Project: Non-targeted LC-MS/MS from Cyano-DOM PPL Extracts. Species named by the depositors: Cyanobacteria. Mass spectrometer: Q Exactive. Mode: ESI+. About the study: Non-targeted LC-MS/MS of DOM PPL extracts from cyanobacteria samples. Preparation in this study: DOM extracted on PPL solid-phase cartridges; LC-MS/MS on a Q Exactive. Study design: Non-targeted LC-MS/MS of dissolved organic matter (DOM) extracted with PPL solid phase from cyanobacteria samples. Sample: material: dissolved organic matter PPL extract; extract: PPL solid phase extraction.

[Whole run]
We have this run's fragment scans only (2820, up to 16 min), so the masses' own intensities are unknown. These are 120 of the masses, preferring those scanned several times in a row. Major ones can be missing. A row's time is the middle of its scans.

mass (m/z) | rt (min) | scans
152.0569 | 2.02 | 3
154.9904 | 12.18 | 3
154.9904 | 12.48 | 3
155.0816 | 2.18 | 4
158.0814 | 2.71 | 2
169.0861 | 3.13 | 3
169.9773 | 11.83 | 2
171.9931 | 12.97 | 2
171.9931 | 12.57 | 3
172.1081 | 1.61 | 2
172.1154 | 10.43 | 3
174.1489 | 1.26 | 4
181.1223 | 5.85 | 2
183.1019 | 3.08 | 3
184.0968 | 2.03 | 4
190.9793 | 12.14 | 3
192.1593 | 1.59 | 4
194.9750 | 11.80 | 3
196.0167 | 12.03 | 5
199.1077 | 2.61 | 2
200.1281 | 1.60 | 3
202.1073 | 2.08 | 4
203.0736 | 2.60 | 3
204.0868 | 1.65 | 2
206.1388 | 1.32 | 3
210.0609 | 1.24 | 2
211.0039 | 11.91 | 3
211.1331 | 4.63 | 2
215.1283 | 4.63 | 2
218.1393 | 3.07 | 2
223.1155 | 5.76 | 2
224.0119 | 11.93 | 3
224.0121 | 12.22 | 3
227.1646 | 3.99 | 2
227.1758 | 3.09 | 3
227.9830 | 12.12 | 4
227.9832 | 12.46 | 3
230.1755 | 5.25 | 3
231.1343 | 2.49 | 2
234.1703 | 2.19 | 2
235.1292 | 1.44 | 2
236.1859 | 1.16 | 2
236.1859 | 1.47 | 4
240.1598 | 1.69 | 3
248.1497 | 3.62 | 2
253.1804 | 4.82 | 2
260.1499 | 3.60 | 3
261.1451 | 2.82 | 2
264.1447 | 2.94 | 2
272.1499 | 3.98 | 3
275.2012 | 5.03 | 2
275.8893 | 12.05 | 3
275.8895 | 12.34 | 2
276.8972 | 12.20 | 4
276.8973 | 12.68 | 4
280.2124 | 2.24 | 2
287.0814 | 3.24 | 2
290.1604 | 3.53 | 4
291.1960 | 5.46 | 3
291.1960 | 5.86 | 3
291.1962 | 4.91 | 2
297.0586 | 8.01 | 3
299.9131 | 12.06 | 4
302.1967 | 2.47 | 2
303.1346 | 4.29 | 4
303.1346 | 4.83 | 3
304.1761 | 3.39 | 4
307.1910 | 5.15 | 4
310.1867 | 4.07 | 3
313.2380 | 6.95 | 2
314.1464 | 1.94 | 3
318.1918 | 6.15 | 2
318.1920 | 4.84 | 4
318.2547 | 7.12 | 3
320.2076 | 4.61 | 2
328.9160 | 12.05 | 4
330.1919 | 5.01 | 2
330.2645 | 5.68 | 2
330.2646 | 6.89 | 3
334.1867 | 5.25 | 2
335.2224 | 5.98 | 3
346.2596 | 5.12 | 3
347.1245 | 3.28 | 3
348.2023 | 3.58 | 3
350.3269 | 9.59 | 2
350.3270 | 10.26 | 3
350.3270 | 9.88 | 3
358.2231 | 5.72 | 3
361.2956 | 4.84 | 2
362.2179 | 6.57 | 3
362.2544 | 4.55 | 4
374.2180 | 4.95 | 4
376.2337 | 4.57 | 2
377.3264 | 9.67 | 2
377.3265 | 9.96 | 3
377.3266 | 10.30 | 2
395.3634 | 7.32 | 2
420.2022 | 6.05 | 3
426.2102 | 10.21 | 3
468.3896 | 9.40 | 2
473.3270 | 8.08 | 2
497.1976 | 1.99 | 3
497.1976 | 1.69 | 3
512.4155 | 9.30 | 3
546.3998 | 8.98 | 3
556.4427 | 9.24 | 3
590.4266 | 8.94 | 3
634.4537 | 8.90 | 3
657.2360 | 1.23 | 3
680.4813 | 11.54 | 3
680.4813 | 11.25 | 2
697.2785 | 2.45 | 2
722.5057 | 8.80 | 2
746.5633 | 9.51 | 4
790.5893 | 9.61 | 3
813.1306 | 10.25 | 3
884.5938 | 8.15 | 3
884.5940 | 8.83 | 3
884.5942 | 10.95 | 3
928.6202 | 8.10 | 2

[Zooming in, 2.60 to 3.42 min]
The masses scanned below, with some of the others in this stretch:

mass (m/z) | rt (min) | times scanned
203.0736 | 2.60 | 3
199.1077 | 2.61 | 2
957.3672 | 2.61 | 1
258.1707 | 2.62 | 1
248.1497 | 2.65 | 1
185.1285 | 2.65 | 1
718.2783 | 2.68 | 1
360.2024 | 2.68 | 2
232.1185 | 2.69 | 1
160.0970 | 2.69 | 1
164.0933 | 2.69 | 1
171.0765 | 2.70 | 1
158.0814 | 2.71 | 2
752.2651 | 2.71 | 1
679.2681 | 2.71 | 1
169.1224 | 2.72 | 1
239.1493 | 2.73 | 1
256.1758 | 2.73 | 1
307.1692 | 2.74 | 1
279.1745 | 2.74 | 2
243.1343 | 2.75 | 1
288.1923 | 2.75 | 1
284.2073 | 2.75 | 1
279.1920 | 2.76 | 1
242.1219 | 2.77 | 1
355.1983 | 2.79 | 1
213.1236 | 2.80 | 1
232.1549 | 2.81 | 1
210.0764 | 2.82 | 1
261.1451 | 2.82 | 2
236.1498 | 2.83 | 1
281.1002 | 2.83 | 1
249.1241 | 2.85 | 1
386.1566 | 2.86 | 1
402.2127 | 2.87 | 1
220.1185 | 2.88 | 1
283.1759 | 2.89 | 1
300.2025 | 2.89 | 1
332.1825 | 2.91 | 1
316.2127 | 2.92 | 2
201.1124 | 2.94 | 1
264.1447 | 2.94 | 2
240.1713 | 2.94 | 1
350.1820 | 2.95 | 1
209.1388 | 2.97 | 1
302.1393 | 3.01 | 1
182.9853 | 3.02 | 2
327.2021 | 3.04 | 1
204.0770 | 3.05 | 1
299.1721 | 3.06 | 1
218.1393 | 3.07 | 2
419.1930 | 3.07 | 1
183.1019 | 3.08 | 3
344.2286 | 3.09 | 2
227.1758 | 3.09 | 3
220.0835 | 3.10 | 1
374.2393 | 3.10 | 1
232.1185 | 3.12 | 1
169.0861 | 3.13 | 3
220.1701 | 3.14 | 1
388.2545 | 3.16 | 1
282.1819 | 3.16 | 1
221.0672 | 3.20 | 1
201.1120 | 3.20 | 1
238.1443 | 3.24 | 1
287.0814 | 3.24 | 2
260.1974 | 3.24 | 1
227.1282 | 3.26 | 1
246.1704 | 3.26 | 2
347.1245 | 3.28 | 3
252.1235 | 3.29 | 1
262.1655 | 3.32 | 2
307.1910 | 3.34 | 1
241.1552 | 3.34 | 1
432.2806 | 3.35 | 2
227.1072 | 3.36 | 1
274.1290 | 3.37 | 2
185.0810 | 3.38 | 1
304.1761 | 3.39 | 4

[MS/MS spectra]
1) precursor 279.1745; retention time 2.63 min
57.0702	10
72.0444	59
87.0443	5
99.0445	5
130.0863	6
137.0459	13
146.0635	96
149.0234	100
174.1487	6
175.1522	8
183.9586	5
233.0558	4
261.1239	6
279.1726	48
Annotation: Fragments with one fitting formula: 72.0444 C3H6NO+, 57.0702 C4H9+. Formula candidates: C12H27N2O3S+, score 0.28. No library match.

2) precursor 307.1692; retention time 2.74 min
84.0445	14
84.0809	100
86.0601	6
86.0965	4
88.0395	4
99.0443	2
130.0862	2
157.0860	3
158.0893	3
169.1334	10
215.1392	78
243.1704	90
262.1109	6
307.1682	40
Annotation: Formula candidates: C13H27N2O4S+, score 0.72. If right, neutral C13H26N2O4S, [M+H]+. Under C13H27N2O4S+: fragment formulas: 262.1109 C11H20NO4S+, 243.1704 C12H23N2O3+, 215.1392 C10H19N2O3+, 169.1334 C9H17N2O+, 88.0395 C3H6NO2+, 86.0965 C5H12N+, 86.0601 C4H8NO+, 84.0809 C5H10N+, 84.0445 C4H6NO+. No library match.

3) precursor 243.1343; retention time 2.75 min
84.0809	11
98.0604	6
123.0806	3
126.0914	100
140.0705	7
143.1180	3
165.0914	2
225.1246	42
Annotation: Likely formula C11H18N2O4 ([M+H]+, ion C11H19N2O4+). (p = 0.94).
Peak formulas, by exact mass: m/z 84.0809 C5H10N+; m/z 98.0604 C5H8NO+; m/z 126.0914 C7H12NO+; m/z 140.0705 C7H10NO2+; m/z 225.1246 C11H17N2O3+ (loss of H2O)
Possible structures for C11H18N2O4 [M+H]+ (probability): 4-oxo-4-[3-(2-oxopyrrolidin-1-yl)propylamino]butanoic acid, O=C(O)CCC(=O)NCCCN1CCCC1=O (in silico), p=0.21; none of these, p=0.79

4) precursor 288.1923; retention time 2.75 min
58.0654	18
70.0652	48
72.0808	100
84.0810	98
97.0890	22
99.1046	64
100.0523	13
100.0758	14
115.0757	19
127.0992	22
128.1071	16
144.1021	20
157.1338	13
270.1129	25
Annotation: Fragments with one fitting formula: 84.0810 C5H10N+, 72.0808 C4H10N+, 70.0652 C4H8N+, 58.0654 C3H8N+. Formula candidates: C13H26N3O4+, score 0.20. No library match.

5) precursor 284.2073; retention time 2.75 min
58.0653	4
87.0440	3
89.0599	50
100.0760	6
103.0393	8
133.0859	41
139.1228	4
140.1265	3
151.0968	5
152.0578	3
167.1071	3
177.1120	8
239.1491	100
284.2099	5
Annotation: [M+NH4]+ of C12H26O6; best candidate, uncertain: 3,6,9,12,15-Pentaoxaheptadecan-1-ol, CCOCCOCCOCCOCCOCCO. (p = 0.52).
Peak formulas, by exact mass: m/z 89.0599 C4H9O2+; m/z 103.0393 C4H7O3+; m/z 133.0859 C6H13O3+; m/z 151.0968 C6H15O4+; m/z 239.1491 C10H23O6+ (loss of C2H7N); m/z 284.2099 precursor
Possible structures for C12H26O6 [M+NH4]+ (probability): 3,6,9,12,15-Pentaoxaheptadecan-1-ol, CCOCCOCCOCCOCCOCCO, p=0.52; none of these, p=0.48

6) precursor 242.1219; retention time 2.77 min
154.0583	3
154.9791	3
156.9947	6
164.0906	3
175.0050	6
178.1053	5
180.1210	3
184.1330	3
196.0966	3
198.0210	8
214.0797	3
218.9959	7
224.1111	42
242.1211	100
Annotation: Losses from the precursor: H2O to 224.1111, CH2O2 + H2O to 178.1053. No confident formula. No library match.

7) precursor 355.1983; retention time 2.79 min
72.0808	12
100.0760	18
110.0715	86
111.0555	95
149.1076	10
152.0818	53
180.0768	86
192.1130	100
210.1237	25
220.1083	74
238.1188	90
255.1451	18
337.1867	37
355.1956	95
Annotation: Likely formula C16H26N4O5 ([M+H]+, ion C16H27N4O5+). (p = 1.00).
Peak formulas, by exact mass: m/z 72.0808 C4H10N+; m/z 100.0760 C5H10NO+; m/z 110.0715 C5H8N3+; m/z 111.0555 C5H7N2O+; m/z 149.1076 C9H13N2+; m/z 152.0818 C7H10N3O+; m/z 180.0768 C8H10N3O2+; m/z 192.1130 C10H14N3O+; m/z 210.1237 C10H16N3O2+; m/z 220.1083 C11H14N3O2+; m/z 238.1188 C11H16N3O3+; m/z 255.1451 C11H19N4O3+; m/z 337.1867 C16H25N4O4+ (loss of H2O); m/z 355.1956 precursor
Possible structures for C16H26N4O5 [M+H]+ (probability): CCC(O)CC(=O)NC(Cc1cnc[nH]1)C(=O)NC(C(=O)O)C(C)C (in silico), p=0.16; none of these, p=0.84

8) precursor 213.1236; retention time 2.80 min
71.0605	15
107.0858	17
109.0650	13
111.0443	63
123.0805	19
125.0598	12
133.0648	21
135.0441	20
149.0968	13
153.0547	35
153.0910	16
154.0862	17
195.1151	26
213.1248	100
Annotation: Best ion formula, uncertain: C10H17N2O3+. (p = 0.65).
Peak formulas, by exact mass: m/z 71.0605 C3H7N2+; m/z 107.0858 C8H11+; m/z 109.0650 C7H9O+; m/z 111.0443 C6H7O2+; m/z 123.0805 C8H11O+ (loss of C2H6N2O2); m/z 125.0598 C7H9O2+ (loss of C3H8N2O); m/z 133.0648 C9H9O+; m/z 135.0441 C8H7O2+; m/z 153.0547 C8H9O3+ (loss of C2H8N2); m/z 153.0910 C9H13O2+ (loss of CH4N2O); m/z 154.0862 C8H12NO2+ (loss of C2H5NO); m/z 213.1248 precursor

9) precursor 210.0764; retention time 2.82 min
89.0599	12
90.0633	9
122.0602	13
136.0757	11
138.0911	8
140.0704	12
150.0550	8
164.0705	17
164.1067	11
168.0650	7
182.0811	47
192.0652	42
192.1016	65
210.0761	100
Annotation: Composition C10H12NO4+; not identified further. (p = 0.99).
Peak formulas, by exact mass: m/z 89.0599 C4H9O2+; m/z 122.0602 C7H8NO+ (loss of C3H4O3); m/z 136.0757 C8H10NO+ (loss of C2H2O3); m/z 138.0911 C8H12NO+ (loss of C2O3); m/z 140.0704 C7H10NO2+ (loss of C3H2O2); m/z 150.0550 C8H8NO2+ (loss of C2H4O2); m/z 164.0705 C9H10NO2+ (loss of CH2O2); m/z 168.0650 C8H10NO3+ (loss of C2H2O); m/z 182.0811 C9H12NO3+ (loss of CO); m/z 192.0652 C10H10NO3+ (loss of H2O); m/z 210.0761 precursor

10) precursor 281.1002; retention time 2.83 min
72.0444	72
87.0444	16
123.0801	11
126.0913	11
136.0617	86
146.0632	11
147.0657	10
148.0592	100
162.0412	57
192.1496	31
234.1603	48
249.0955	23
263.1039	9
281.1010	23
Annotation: Likely formula C10H12N6O4 ([M+H]+, ion C10H13N6O4+). (p = 0.74).
Peak formulas, by exact mass: m/z 72.0444 C3H6NO+; m/z 87.0444 C4H7O2+; m/z 126.0913 C7H12NO+; m/z 136.0617 C5H6N5+; m/z 162.0412 C6H4N5O+; m/z 281.1010 precursor
Possible structures for C10H12N6O4 [M+H]+ (probability): 3-hydroxy-2-(7H-purin-6-ylcarbamoylamino)butanoic acid, CC(O)C(NC(=O)Nc1ncnc2nc[nH]c12)C(=O)O, p=0.43; none of these, p=0.57

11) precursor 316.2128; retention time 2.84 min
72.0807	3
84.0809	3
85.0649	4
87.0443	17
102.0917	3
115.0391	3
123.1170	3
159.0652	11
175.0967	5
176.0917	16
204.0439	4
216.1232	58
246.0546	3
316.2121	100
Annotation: [M+H]+ of C16H29NO5; best candidate, uncertain: COC(=O)CCC(=O)OCCN1C(C)(C)CC(O)CC1(C)C. (p = 0.62).
Peak formulas, by exact mass: m/z 72.0807 C4H10N+; m/z 84.0809 C5H10N+; m/z 85.0649 C5H9O+; m/z 87.0443 C4H7O2+; m/z 102.0917 C5H12NO+; m/z 115.0391 C5H7O3+; m/z 123.1170 C9H15+; m/z 159.0652 C7H11O4+; m/z 175.0967 C8H15O4+; m/z 176.0917 C7H14NO4+; m/z 216.1232 C10H18NO4+; m/z 316.2121 precursor
Possible structures for C16H29NO5 [M+H]+ (probability): COC(=O)CCC(=O)OCCN1C(C)(C)CC(O)CC1(C)C, p=0.62; C=C(CC(=O)OC)OOCCN1C(C)(C)CC(O)CC1(C)C, p=0.06; COC(=O)CCC(=O)OCCN1C(C)(C)CCC(O)C1(C)C, p=0.03; none of these, p=0.29

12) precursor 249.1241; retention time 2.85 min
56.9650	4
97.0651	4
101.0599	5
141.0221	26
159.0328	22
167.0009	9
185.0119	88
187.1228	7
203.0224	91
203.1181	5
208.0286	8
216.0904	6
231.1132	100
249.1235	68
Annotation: Best ion formula, uncertain: C13H17N2O3+.

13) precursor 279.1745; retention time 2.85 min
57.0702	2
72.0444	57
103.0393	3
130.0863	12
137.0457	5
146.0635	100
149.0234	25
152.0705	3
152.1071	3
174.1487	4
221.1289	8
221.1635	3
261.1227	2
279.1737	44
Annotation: Formula candidates: C12H27N2O3S+, score 0.60. If right, neutral C12H26N2O3S, [M+H]+. Under C12H27N2O3S+: peaks explained: 146.0635 C6H12NOS+, 130.0863 C6H12NO2+, 72.0444 C3H6NO+. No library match.

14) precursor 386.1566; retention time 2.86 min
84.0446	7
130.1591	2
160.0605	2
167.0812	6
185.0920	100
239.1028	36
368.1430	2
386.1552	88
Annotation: Best ion formula, uncertain: C16H24N3O8+. (p = 0.51).
Peak formulas, by exact mass: m/z 84.0446 C4H6NO+; m/z 167.0812 C8H11N2O2+; m/z 185.0920 C8H13N2O3+; m/z 239.1028 C11H15N2O4+; m/z 386.1552 precursor

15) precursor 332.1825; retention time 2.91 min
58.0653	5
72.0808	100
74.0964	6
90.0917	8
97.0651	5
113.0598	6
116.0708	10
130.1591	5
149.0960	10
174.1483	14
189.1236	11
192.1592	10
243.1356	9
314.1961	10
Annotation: Likely formula C14H25N3O6 ([M+H]+, ion C14H26N3O6+). (p = 0.93).
Peak formulas, by exact mass: m/z 58.0653 C3H8N+; m/z 72.0808 C4H10N+; m/z 74.0964 C4H12N+; m/z 90.0917 C4H12NO+; m/z 97.0651 C6H9O+; m/z 113.0598 C6H9O2+; m/z 116.0708 C5H10NO2+; m/z 130.1591 C8H20N+; m/z 149.0960 C10H13O+; m/z 174.1483 C9H20NO2+; m/z 189.1236 C8H17N2O3+; m/z 192.1592 C9H22NO3+; m/z 243.1356 C11H19N2O4+ (loss of C3H7NO2)

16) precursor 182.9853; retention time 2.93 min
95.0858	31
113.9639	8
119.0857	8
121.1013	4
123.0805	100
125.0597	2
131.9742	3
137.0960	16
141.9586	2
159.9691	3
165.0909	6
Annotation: Likely inorganic or metal-containing ion. A better scan would help confirm this. (p = 0.78)

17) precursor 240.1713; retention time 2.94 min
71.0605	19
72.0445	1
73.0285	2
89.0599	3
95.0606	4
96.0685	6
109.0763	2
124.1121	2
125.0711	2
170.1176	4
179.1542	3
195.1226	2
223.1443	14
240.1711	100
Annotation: Composition C12H22N3O2+; not identified further. (p = 0.96).
Peak formulas, by exact mass: m/z 71.0605 C3H7N2+; m/z 72.0445 C3H6NO+; m/z 73.0285 C3H5O2+; m/z 95.0606 C5H7N2+; m/z 109.0763 C6H9N2+; m/z 124.1121 C8H14N+; m/z 125.0711 C6H9N2O+; m/z 170.1176 C9H16NO2+ (loss of C3H6N2); m/z 179.1542 C11H19N2+ (loss of CH3NO2); m/z 223.1443 C12H19N2O2+ (loss of NH3); m/z 240.1711 precursor

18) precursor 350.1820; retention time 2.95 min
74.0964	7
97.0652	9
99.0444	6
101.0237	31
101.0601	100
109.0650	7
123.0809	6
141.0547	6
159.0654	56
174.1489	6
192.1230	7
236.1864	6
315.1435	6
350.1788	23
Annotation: Formula candidates: C15H28NO8+, score 0.63. Under C15H28NO8+: assigned product ions: 315.1435 C15H23O7+, 236.1864 C11H26NO4+, 192.1230 C8H18NO4+, 174.1489 C9H20NO2+, 159.0654 C7H11O4+, 141.0547 C7H9O3+, 123.0809 C8H11O+, 109.0650 C7H9O+, 101.0601 C5H9O2+, 101.0237 C4H5O3+, 99.0444 C5H7O2+, 97.0652 C6H9O+. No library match.

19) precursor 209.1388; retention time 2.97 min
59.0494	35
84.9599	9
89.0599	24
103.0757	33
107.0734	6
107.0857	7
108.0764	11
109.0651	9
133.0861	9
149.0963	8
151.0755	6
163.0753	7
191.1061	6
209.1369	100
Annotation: Likely formula C9H20O5 ([M+H]+, ion C9H21O5+). (p = 0.91).
Peak formulas, by exact mass: m/z 59.0494 C3H7O+; m/z 89.0599 C4H9O2+; m/z 103.0757 C5H11O2+; m/z 107.0857 C8H11+; m/z 109.0651 C7H9O+; m/z 133.0861 C6H13O3+ (loss of C3H8O2); m/z 209.1369 precursor
Possible structures for C9H20O5 [M+H]+ (probability): COCCOCCOCCOCCO, p=0.49; 1-[2-[2-(2-methoxyethoxy)ethoxy]ethoxy]ethanol, COCCOCCOCCOC(C)O, p=0.04; none of these, p=0.47

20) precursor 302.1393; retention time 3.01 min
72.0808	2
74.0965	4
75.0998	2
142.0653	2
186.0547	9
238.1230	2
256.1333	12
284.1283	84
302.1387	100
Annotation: Likely formula C17H19NO4 ([M+H]+, ion C17H20NO4+). (p = 0.96).
Peak formulas, by exact mass: m/z 74.0965 C4H12N+; m/z 186.0547 C11H8NO2+; m/z 256.1333 C16H18NO2+ (loss of CH2O2); m/z 284.1283 C17H18NO3+ (loss of H2O); m/z 302.1387 precursor

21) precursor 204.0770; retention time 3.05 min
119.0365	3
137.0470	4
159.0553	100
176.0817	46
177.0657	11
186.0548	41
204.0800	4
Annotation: Likely formula C10H9N3O2 ([M+H]+, ion C10H10N3O2+). (p = 0.74).
Peak formulas, by exact mass: m/z 159.0553 C9H7N2O+ (loss of CH3NO); m/z 176.0817 C9H10N3O+ (loss of CO); m/z 177.0657 C9H9N2O2+ (loss of HCN)

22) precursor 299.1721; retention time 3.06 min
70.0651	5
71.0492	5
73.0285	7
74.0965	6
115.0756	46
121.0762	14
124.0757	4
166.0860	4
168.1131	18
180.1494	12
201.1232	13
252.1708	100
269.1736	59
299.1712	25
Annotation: Fragments with one fitting formula: 121.0762 C7H9N2+, 74.0965 C4H12N+, 73.0285 C3H5O2+. Formula candidates: C13H23N4O4+, score 0.23. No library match.

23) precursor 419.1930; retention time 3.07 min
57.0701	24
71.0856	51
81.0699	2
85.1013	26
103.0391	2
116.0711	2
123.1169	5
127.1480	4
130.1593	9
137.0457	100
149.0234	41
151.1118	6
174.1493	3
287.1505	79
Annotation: Likely formula C20H26N4O6 ([M+H]+, ion C20H27N4O6+). (p = 0.71).
Peak formulas, by exact mass: m/z 57.0701 C4H9+; m/z 71.0856 C5H11+; m/z 85.1013 C6H13+; m/z 123.1169 C9H15+; m/z 127.1480 C9H19+; m/z 130.1593 C8H20N+; m/z 137.0457 C5H5N4O+; m/z 149.0234 C8H5O3+; m/z 151.1118 C10H15O+; m/z 287.1505 C15H19N4O2+

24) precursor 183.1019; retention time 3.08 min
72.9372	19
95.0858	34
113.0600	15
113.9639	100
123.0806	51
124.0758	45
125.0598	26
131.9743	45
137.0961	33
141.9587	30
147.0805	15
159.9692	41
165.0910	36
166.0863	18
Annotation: Likely formula C10H14O3 ([M+H]+, ion C10H15O3+). Much of the strong signal is not assigned to this ion.

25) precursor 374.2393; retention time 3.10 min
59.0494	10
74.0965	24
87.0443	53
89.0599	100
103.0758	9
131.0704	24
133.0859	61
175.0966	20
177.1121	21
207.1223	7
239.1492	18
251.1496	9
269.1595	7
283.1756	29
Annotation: Composition C15H36NO9+; not identified further. (p = 0.94).
Peak formulas, by exact mass: m/z 59.0494 C3H7O+; m/z 87.0443 C4H7O2+; m/z 89.0599 C4H9O2+; m/z 103.0758 C5H11O2+; m/z 131.0704 C6H11O3+; m/z 133.0859 C6H13O3+; m/z 175.0966 C8H15O4+; m/z 177.1121 C8H17O4+; m/z 239.1492 C10H23O6+; m/z 269.1595 C11H25O7+; m/z 283.1756 C12H27O7+ (loss of C3H9NO2)

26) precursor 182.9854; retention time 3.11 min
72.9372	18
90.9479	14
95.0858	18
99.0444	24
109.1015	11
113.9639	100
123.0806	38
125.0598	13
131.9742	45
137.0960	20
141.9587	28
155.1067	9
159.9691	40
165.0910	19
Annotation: Reads as iron adduct ion (FeC5H7N2O2+). A better scan would help confirm this. (p = 0.92)

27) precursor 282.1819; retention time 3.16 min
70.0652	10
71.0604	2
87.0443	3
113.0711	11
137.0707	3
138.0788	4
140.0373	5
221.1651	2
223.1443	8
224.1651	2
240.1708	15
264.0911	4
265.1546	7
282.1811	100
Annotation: C14H24N3O3+ fits the precursor's mass; [M+H]+ of C14H23N3O3. Structure not assigned.
Peak formulas, by exact mass: m/z 70.0652 C4H8N+; m/z 71.0604 C3H7N2+; m/z 87.0443 C4H7O2+; m/z 113.0711 C5H9N2O+; m/z 137.0707 C7H9N2O+; m/z 138.0788 C7H10N2O+•; m/z 221.1651 C13H21N2O+ (loss of CH3NO2); m/z 223.1443 C12H19N2O2+ (loss of C2H5NO); m/z 224.1651 C13H22NO2+ (loss of CH2N2O); m/z 240.1708 C12H22N3O2+ (loss of C2H2O); m/z 265.1546 C14H21N2O3+ (loss of NH3); m/z 282.1811 precursor

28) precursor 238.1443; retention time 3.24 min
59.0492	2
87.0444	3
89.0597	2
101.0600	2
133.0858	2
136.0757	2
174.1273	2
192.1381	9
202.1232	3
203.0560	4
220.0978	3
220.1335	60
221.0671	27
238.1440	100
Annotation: Likely formula C13H19NO3 ([M+H]+, ion C13H20NO3+). (p = 0.91).
Peak formulas, by exact mass: m/z 87.0444 C4H7O2+; m/z 192.1381 C12H18NO+ (loss of CH2O2); m/z 202.1232 C13H16NO+ (loss of 2 H2O); m/z 220.1335 C13H18NO2+ (loss of H2O); m/z 238.1440 precursor

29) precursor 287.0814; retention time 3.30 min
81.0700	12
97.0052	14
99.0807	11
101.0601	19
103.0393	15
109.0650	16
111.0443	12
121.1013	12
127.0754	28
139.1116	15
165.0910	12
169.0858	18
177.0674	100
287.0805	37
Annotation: Best ion formula, uncertain: C9H21O6P2+. A better scan would help confirm this. (p = 0.70).
Peak formulas, by exact mass: m/z 81.0700 C6H9+; m/z 97.0052 CH6O3P+; m/z 99.0807 C6H11O+; m/z 101.0601 C5H9O2+; m/z 103.0393 C4H7O3+; m/z 109.0650 C7H9O+; m/z 111.0443 C6H7O2+; m/z 121.1013 C9H13+; m/z 127.0754 C7H11O2+; m/z 139.1116 C9H15O+; m/z 169.0858 C9H13O3+; m/z 177.0674 C7H14O3P+; m/z 287.0805 precursor
Possible structures for C9H20O6P2 [M+H]+ (probability): CCC1(COP(C)(=O)OC)COP(C)(=O)OC1, p=0.24; CCC1(COP(C)(=O)CO)COP(C)(=O)OC1, p=0.10; COP1(=O)OC(C)(P(=O)(OC)OC)CC1(C)C, p=0.04; none of these, p=0.62

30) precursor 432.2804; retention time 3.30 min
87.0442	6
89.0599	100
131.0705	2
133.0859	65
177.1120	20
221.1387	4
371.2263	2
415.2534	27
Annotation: Likely Nonaethylene glycol, OCCOCCOCCOCCOCCOCCOCCOCCOCCO (C18H38O10, [M+NH4]+). (p = 0.88). Likely class: Organooxygen compounds.
Peak formulas, by exact mass: m/z 87.0442 C4H7O2+; m/z 89.0599 C4H9O2+ (piece *CCOCCO); m/z 133.0859 C6H13O3+ (piece *CCOCCOCCO); m/z 177.1120 C8H17O4+ (piece *CCOCCOCCOCCO); m/z 221.1387 C10H21O5+ (piece *CCOCCOCCOCCOCCO); m/z 415.2534 C18H39O10+ (loss of NH3)
Possible structures for C18H38O10 [M+NH4]+ (probability): Nonaethylene glycol, OCCOCCOCCOCCOCCOCCOCCOCCOCCO, p=0.88; none of these, p=0.12

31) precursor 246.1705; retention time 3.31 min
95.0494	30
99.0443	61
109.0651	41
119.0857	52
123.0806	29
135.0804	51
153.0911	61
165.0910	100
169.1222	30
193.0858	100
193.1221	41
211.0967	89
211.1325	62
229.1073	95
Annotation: Likely formula C12H20O4 ([M+NH4]+, ion C12H24NO4+). (p = 0.96).
Peak formulas, by exact mass: m/z 95.0494 C6H7O+; m/z 99.0443 C5H7O2+; m/z 109.0651 C7H9O+; m/z 119.0857 C9H11+; m/z 123.0806 C8H11O+; m/z 135.0804 C9H11O+; m/z 153.0911 C9H13O2+; m/z 165.0910 C10H13O2+; m/z 169.1222 C10H17O2+ (loss of C2H7NO2); m/z 193.1221 C12H17O2+ (loss of 2 H2O + NH3); m/z 211.1325 C12H19O3+ (loss of H2O + NH3)

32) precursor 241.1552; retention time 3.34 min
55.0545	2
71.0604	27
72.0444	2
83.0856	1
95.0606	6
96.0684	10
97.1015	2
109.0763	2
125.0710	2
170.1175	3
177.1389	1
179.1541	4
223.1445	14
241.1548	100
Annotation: Composition C12H21N2O3+; not identified further. (p = 0.92).
Peak formulas, by exact mass: m/z 55.0545 C4H7+; m/z 71.0604 C3H7N2+; m/z 72.0444 C3H6NO+; m/z 83.0856 C6H11+; m/z 95.0606 C5H7N2+; m/z 97.1015 C7H13+; m/z 109.0763 C6H9N2+; m/z 125.0710 C6H9N2O+; m/z 170.1175 C9H16NO2+ (loss of C3H5NO); m/z 177.1389 C11H17N2+ (loss of CH2O2 + H2O); m/z 179.1541 C11H19N2+ (loss of CH2O3); m/z 223.1445 C12H19N2O2+ (loss of H2O); m/z 241.1548 precursor

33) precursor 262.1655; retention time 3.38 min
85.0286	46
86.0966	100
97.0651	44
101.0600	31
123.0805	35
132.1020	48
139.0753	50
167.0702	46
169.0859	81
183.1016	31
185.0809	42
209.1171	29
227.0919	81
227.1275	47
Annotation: acylcarnitine; CAR 5:0;O; C12H23NO5; [M+H]+. Only the carbons, unsaturation and extra oxygens of the chain are known.
Peak formulas, by exact mass: m/z 85.0286 C4H5O2+; m/z 86.0966 C5H12N+; m/z 97.0651 C6H9O+; m/z 101.0600 C5H9O2+; m/z 123.0805 C8H11O+; m/z 132.1020 C6H14NO2+; m/z 139.0753 C8H11O2+; m/z 167.0702 C9H11O3+; m/z 169.0859 C9H13O3+; m/z 183.1016 C10H15O3+; m/z 185.0809 C9H13O4+; m/z 209.1171 C12H17O3+ (loss of 2 H2O + NH3); m/z 227.1275 C12H19O4+ (loss of H2O + NH3)

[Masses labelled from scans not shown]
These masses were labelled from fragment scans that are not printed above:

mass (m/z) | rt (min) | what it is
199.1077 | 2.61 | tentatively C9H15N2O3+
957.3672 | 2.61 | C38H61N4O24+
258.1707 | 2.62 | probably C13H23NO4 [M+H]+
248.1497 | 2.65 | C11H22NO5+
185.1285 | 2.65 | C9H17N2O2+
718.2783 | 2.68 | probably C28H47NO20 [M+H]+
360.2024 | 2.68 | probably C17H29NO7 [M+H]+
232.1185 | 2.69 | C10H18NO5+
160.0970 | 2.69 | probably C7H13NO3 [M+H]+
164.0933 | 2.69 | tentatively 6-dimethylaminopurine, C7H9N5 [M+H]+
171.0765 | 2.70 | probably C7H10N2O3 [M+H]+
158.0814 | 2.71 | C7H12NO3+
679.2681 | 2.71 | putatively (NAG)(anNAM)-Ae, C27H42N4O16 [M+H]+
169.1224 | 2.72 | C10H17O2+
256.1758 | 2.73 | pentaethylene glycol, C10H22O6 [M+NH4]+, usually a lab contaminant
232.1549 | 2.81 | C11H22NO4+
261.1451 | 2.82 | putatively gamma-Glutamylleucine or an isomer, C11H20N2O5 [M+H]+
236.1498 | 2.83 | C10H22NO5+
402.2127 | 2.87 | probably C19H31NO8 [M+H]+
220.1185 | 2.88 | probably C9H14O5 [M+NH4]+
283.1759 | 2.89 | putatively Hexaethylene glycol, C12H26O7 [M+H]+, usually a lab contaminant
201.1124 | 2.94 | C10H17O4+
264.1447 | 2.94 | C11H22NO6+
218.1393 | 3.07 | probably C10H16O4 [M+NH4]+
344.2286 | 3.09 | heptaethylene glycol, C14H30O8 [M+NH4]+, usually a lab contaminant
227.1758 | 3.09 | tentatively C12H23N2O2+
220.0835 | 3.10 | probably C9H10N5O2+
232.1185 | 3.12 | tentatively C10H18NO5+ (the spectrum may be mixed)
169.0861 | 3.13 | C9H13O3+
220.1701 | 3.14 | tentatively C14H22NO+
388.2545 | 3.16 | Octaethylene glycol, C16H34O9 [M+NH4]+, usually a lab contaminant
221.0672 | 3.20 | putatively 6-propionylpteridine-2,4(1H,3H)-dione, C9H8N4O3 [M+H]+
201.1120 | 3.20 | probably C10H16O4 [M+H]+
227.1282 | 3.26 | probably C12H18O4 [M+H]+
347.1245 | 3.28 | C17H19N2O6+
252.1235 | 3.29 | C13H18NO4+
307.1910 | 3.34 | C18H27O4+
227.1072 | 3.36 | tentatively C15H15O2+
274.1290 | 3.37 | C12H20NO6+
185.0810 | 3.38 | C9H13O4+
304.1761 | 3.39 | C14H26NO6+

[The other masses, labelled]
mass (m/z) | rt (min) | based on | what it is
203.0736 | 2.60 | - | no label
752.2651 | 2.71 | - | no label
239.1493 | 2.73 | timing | probably [M+H]+ of the molecule that gives 256.1758 (pentaethylene glycol), usually a lab contaminant
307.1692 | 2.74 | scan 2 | no label
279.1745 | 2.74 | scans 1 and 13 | no label
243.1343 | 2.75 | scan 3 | probably C11H18N2O4 [M+H]+
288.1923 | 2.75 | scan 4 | no label
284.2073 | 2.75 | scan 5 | tentatively 3,6,9,12,15-Pentaoxaheptadecan-1-ol, C12H26O6 [M+NH4]+, usually a lab contaminant
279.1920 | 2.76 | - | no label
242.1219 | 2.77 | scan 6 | no label
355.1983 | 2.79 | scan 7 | probably C16H26N4O5 [M+H]+
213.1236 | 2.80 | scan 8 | tentatively C10H17N2O3+
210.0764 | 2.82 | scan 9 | C10H12NO4+
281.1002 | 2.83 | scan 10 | probably C10H12N6O4 [M+H]+
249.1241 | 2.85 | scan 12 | tentatively C13H17N2O3+
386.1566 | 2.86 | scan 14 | tentatively C16H24N3O8+
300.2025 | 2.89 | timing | probably [M+NH4]+ of the molecule that gives 283.1759 (putatively Hexaethylene glycol), usually a lab contaminant
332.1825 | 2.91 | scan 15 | probably C14H25N3O6 [M+H]+
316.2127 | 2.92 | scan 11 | tentatively COC(=O)CCC(=O)OCCN1C(C)(C)CC(O)CC1(C)C, C16H29NO5 [M+H]+, usually a lab contaminant
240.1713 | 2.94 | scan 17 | C12H22N3O2+
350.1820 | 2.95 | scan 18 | no label
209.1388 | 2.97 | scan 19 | probably C9H20O5 [M+H]+
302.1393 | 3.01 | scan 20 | probably C17H19NO4 [M+H]+
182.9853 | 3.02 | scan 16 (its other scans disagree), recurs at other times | probably an inorganic or metal-containing ion (perhaps background, or a peak's tail)
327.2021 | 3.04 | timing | probably [M+H]+ of the molecule that gives 344.2286 (heptaethylene glycol), usually a lab contaminant
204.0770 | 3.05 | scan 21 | probably C10H9N3O2 [M+H]+
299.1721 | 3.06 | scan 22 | no label
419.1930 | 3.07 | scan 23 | probably C20H26N4O6 [M+H]+
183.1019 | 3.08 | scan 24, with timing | probably [M+H-H2O]+ of the molecule that gives 218.1393 (C10H16O4)
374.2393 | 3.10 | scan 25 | C15H36NO9+
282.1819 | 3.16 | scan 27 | probably C14H23N3O3 [M+H]+
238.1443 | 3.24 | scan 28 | probably C13H19NO3 [M+H]+
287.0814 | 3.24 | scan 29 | tentatively C9H21O6P2+
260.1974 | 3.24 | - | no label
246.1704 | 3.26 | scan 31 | probably C12H20O4 [M+NH4]+
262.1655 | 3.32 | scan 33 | CAR 5:0;O, C12H23NO5 [M+H]+
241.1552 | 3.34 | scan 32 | C12H21N2O3+
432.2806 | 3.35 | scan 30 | likely Nonaethylene glycol, C18H38O10 [M+NH4]+, usually a lab contaminant

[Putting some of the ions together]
- At 2.73 min, 2 masses probably come from one molecule, pentaethylene glycol (C10H22O6), usually a lab contaminant: 256.1758 [M+NH4]+ and 239.1493 [M+H]+.
- At 2.89 min, 2 masses probably come from one molecule, putatively Hexaethylene glycol (C12H26O7), usually a lab contaminant: 283.1759 [M+H]+ and 300.2025 [M+NH4]+.
- At 3.07 min, 2 masses probably come from one molecule, C10H16O4: 218.1393 [M+NH4]+ and 183.1019 [M+H-H2O]+.
- At 3.09 min, 2 masses probably come from one molecule, heptaethylene glycol (C14H30O8), usually a lab contaminant: 344.2286 [M+NH4]+ and 327.2021 [M+H]+.